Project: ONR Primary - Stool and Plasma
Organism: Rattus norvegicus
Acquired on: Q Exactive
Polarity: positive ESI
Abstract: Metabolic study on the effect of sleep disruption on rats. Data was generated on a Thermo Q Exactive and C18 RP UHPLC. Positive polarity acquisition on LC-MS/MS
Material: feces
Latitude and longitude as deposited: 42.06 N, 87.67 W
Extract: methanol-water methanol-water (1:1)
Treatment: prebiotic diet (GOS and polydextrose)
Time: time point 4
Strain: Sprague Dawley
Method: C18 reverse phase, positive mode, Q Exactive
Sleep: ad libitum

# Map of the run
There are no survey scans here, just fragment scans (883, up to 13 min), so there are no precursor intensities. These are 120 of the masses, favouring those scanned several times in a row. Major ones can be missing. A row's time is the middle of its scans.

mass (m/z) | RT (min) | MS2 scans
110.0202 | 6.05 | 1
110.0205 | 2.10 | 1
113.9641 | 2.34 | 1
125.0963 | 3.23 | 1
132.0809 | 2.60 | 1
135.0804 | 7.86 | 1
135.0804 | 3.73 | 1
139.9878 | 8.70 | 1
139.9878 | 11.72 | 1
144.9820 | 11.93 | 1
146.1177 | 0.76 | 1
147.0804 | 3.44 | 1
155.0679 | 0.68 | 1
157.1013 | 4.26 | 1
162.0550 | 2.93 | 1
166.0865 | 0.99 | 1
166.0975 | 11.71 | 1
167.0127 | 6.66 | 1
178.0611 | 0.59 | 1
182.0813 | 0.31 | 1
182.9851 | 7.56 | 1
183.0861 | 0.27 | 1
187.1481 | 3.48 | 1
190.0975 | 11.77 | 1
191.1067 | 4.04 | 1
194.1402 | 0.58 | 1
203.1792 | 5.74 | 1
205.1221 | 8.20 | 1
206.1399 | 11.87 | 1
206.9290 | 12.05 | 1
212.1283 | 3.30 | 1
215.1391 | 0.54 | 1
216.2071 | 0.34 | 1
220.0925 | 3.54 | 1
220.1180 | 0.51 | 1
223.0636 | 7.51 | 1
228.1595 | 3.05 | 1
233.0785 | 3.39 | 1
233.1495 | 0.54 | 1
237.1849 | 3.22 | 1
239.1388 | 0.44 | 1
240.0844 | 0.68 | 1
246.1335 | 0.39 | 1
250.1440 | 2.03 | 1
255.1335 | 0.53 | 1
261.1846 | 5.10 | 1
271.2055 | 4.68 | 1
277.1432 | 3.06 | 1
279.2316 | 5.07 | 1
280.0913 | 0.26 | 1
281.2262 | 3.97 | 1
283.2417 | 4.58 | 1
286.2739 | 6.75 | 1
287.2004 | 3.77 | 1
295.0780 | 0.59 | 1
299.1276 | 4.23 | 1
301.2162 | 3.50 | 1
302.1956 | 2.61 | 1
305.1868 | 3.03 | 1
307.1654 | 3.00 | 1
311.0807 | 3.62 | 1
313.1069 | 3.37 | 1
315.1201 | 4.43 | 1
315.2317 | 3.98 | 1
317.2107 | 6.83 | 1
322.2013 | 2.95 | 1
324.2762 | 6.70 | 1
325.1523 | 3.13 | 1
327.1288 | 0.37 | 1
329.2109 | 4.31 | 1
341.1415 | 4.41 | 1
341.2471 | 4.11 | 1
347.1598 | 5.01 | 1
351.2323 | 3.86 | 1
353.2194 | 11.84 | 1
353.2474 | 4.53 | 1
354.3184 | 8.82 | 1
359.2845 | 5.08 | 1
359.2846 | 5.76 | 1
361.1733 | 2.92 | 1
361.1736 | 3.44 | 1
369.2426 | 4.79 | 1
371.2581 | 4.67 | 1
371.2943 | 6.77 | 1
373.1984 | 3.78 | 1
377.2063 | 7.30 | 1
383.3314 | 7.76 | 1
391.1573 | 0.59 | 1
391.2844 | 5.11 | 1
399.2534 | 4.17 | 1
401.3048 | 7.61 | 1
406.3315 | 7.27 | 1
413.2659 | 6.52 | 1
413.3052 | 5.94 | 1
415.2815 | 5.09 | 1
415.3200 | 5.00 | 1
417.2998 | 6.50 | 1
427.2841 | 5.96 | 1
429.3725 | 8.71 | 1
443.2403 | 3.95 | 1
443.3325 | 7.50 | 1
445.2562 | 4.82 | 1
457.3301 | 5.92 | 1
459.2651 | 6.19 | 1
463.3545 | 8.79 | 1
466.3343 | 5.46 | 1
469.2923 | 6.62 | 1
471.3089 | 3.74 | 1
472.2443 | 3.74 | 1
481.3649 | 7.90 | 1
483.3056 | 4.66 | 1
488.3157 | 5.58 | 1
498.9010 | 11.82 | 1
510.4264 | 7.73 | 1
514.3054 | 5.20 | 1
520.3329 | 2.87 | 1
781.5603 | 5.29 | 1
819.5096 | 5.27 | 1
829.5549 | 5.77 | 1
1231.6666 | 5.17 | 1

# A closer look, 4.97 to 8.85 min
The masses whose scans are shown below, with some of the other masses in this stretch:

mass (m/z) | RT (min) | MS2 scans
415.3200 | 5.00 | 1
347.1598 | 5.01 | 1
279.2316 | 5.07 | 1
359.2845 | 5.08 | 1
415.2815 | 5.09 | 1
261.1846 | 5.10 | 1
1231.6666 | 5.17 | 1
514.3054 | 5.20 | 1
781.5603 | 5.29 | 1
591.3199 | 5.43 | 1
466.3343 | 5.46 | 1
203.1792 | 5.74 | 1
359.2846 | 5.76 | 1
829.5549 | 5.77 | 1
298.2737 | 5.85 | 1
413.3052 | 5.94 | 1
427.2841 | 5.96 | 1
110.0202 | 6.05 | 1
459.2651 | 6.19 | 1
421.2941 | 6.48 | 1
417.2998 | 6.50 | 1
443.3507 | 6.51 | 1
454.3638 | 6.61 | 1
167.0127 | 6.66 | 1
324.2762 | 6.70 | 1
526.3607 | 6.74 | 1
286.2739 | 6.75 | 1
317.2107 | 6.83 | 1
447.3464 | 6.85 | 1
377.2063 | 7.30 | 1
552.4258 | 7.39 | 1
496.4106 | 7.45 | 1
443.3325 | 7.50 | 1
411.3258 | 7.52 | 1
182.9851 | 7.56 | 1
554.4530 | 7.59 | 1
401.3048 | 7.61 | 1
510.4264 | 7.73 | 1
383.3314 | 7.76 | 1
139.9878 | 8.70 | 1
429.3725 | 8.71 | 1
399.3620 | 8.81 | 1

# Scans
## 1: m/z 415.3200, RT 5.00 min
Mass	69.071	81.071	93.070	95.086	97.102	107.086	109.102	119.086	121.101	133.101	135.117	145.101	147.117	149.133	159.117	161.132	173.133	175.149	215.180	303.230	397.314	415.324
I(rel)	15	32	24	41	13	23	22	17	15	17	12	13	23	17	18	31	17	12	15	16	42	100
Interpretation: Ion formula C27H43O3+; adduct and structure open. Estimated probability 1.00.
Peak formulas, by exact mass: 69.071 C5H9+; 81.071 C6H9+; 93.070 C7H9+; 95.086 C7H11+; 97.102 C7H13+; 107.086 C8H11+; 109.102 C8H13+; 119.086 C9H11+; 121.101 C9H13+; 133.101 C10H13+; 135.117 C10H15+; 145.101 C11H13+; 147.117 C11H15+; 149.133 C11H17+; 159.117 C12H15+; 161.132 C12H17+; 173.133 C13H17+; 175.149 C13H19+; 215.180 C16H23+; 415.324 precursor

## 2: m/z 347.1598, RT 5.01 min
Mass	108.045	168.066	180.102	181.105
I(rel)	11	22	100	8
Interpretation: Candidate ion formulas, none certain: C18H23N2O5+ 0.77. Top candidate: [M+H]+ of C18H22N2O5. Assuming C18H23N2O5+: assigned ions: 180.102 C10H14NO2+, 168.066 C8H10NO3+, 108.045 C6H6NO+.

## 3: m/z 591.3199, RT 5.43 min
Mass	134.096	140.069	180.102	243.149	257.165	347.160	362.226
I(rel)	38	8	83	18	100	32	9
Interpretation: C33H43N4O6+; most likely C33H42N4O6 as [M+H]+. No structure assigned. Estimated probability 0.94. Likely class: Tetrapyrroles and derivatives.
Peak formulas, by exact mass: 134.096 C9H12N+; 180.102 C10H14NO2+; 243.149 C15H19N2O+; 347.160 C18H23N2O5+

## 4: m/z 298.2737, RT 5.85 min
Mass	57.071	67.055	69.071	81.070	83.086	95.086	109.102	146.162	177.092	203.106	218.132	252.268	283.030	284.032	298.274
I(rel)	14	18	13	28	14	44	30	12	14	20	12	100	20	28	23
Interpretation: Ion formula C18H36NO2+; adduct and structure open.

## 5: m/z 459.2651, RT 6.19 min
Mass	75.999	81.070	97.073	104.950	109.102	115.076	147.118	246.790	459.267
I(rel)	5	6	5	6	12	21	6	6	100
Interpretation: Low-mass fragments fit 147.118 C11H15+, 115.076 C6H11O2+, 109.102 C8H13+, 81.070 C6H9+.

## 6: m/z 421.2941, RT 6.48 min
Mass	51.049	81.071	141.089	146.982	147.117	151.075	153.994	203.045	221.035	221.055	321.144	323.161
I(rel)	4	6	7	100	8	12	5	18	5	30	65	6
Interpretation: Tentative composition C25H41O5+. Another ion of the same compound would help confirm this. Much of the strong signal is not assigned to this ion.

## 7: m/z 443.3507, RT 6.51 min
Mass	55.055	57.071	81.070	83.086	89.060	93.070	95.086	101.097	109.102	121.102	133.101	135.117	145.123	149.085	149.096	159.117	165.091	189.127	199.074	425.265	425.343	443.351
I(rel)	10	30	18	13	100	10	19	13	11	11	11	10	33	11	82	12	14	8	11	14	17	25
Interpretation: Tentative composition C29H47O3+. A better scan would help confirm this. Estimated probability 0.82.
Peak formulas, by exact mass: 55.055 C4H7+; 57.071 C4H9+; 81.070 C6H9+; 83.086 C6H11+; 93.070 C7H9+; 95.086 C7H11+; 101.097 C6H13O+; 109.102 C8H13+; 121.102 C9H13+; 133.101 C10H13+; 135.117 C10H15+; 145.123 C8H17O2+; 149.096 C10H13O+; 159.117 C12H15+; 165.091 C10H13O2+; 189.127 C13H17O+; 425.343 C29H45O2+ (H2O lost); 443.351 precursor

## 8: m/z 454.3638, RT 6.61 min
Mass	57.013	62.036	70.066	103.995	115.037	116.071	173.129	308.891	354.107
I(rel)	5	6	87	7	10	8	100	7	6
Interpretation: Candidate ion formulas, none certain: C25H48N3O4+ 0.56. Top candidate: [M+H]+ of C25H47N3O4. Assuming C25H48N3O4+: assigned ions: 173.129 C8H17N2O2+, 116.071 C5H10NO2+, 70.066 C4H8N+.

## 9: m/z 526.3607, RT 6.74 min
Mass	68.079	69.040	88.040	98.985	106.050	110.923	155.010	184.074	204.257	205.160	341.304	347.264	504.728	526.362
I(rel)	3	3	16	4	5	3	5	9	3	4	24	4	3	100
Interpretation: Low-mass fragments fit 106.050 C3H8NO3+, 88.040 C3H6NO2+.

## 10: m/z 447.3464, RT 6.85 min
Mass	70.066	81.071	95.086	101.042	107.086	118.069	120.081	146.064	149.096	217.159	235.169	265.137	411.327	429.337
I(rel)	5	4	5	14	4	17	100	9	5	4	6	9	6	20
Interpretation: Neutral losses: H2O to 429.337. Low-mass fragments fit 120.081 C8H10N+, 95.086 C7H11+. Often a marker: 120.081 (phenylalanine immonium); isomers are possible.

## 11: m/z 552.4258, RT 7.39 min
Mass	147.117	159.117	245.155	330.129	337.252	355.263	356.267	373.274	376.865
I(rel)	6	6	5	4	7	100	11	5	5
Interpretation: Low-mass fragments fit 159.117 C12H15+, 147.117 C11H15+.

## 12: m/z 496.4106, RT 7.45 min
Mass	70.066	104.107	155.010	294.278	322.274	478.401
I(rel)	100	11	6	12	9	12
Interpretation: Tentative composition C28H54N3O4+. Estimated probability 0.76.
Peak formulas, by exact mass: 70.066 C4H8N+; 104.107 C5H14NO+; 322.274 C20H36NO2+ (C8H18N2O2 lost); 478.401 C28H52N3O3+ (H2O lost)

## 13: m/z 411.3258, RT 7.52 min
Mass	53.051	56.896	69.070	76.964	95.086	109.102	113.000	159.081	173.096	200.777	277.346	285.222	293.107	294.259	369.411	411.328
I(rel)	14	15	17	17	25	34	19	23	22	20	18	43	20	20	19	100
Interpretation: Tentative composition C28H43O2+. Estimated probability 0.80.
Peak formulas, by exact mass: 69.070 C5H9+; 95.086 C7H11+; 109.102 C8H13+; 159.081 C11H11O+; 173.096 C12H13O+; 285.222 C20H29O+ (C8H14O lost); 411.328 precursor
Candidates, with the chance of each: 0.10 CC(C)C(C)C=CC(C)C1CCC2=C3C(=O)C=C4CC(O)CCC4(C)C3CCC21C as [M+H]+; 0.06 5beta,6beta-epoxy-ergosta-8(14),22-diene-3beta,7beta-diol, CC(C)C(C)C=CC(C)C1CCC2=C3C(O)C4OC45CC(O)CCC5(C)C3CCC21C as [M+H-H2O]+; 0.04 CC(C)C(C)C=CC(C)C1CCC2C3=CC(=O)C4(O)CC=CCC4(C)C3CCC21C as [M+H]+; 0.80 not listed

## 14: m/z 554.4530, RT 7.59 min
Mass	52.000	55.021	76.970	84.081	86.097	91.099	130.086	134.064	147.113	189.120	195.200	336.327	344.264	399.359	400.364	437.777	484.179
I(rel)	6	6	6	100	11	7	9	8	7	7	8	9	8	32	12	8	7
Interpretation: Low-mass fragments fit 86.097 C5H12N+, 84.081 C5H10N+. Often a marker: 84.081 (lysine or pipecolate immonium); isomers are possible. Candidate ion formulas, none certain: C31H60N3O5+ 0.19.

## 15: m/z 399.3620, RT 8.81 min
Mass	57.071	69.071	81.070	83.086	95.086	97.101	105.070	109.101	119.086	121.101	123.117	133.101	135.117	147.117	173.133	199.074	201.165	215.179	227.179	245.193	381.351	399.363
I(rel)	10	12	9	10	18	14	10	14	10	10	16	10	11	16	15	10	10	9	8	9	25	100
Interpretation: Ion formula C28H47O+; adduct and structure open. Estimated probability 1.00. Likely class: Steroids and steroid derivatives.
Peak formulas, by exact mass: 57.071 C4H9+; 69.071 C5H9+; 81.070 C6H9+; 83.086 C6H11+; 95.086 C7H11+; 97.101 C7H13+; 105.070 C8H9+; 109.101 C8H13+; 119.086 C9H11+; 121.101 C9H13+; 123.117 C9H15+; 133.101 C10H13+; 135.117 C10H15+; 147.117 C11H15+; 173.133 C13H17+; 201.165 C15H21+ (C13H26O lost); 215.179 C16H23+ (C12H24O lost); 399.363 precursor

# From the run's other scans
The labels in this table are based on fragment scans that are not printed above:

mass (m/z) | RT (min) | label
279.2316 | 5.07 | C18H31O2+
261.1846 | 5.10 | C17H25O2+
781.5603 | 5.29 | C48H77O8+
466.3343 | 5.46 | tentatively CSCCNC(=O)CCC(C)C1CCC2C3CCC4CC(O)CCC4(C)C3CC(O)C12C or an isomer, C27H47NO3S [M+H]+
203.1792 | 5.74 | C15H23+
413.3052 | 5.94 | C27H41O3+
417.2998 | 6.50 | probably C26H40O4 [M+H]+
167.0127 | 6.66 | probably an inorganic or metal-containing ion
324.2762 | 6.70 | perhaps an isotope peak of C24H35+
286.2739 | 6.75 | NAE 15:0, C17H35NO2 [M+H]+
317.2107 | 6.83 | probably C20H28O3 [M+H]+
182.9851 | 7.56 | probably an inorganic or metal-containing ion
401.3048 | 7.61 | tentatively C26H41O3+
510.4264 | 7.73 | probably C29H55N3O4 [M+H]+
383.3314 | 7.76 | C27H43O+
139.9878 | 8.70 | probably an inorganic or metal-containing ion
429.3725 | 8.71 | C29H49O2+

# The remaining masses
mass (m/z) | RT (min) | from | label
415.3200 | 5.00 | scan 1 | C27H43O3+
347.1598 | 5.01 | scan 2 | no label
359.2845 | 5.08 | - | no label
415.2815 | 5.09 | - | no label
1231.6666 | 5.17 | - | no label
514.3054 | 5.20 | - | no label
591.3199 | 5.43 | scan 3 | probably C33H42N4O6 [M+H]+
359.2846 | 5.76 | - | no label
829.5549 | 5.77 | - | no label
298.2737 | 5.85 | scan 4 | probably C18H36NO2+
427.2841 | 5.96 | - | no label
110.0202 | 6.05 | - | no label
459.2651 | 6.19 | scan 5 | no label
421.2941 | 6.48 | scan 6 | tentatively C25H41O5+ (the spectrum may be mixed)
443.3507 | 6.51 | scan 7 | tentatively C29H47O3+
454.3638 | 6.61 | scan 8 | no label
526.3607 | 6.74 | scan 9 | no label
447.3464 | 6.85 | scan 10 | no label
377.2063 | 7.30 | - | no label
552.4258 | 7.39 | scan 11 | no label
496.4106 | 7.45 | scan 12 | tentatively C28H54N3O4+
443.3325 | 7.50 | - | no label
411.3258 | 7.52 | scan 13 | tentatively C28H43O2+
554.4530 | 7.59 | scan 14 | no label
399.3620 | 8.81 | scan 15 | C28H47O+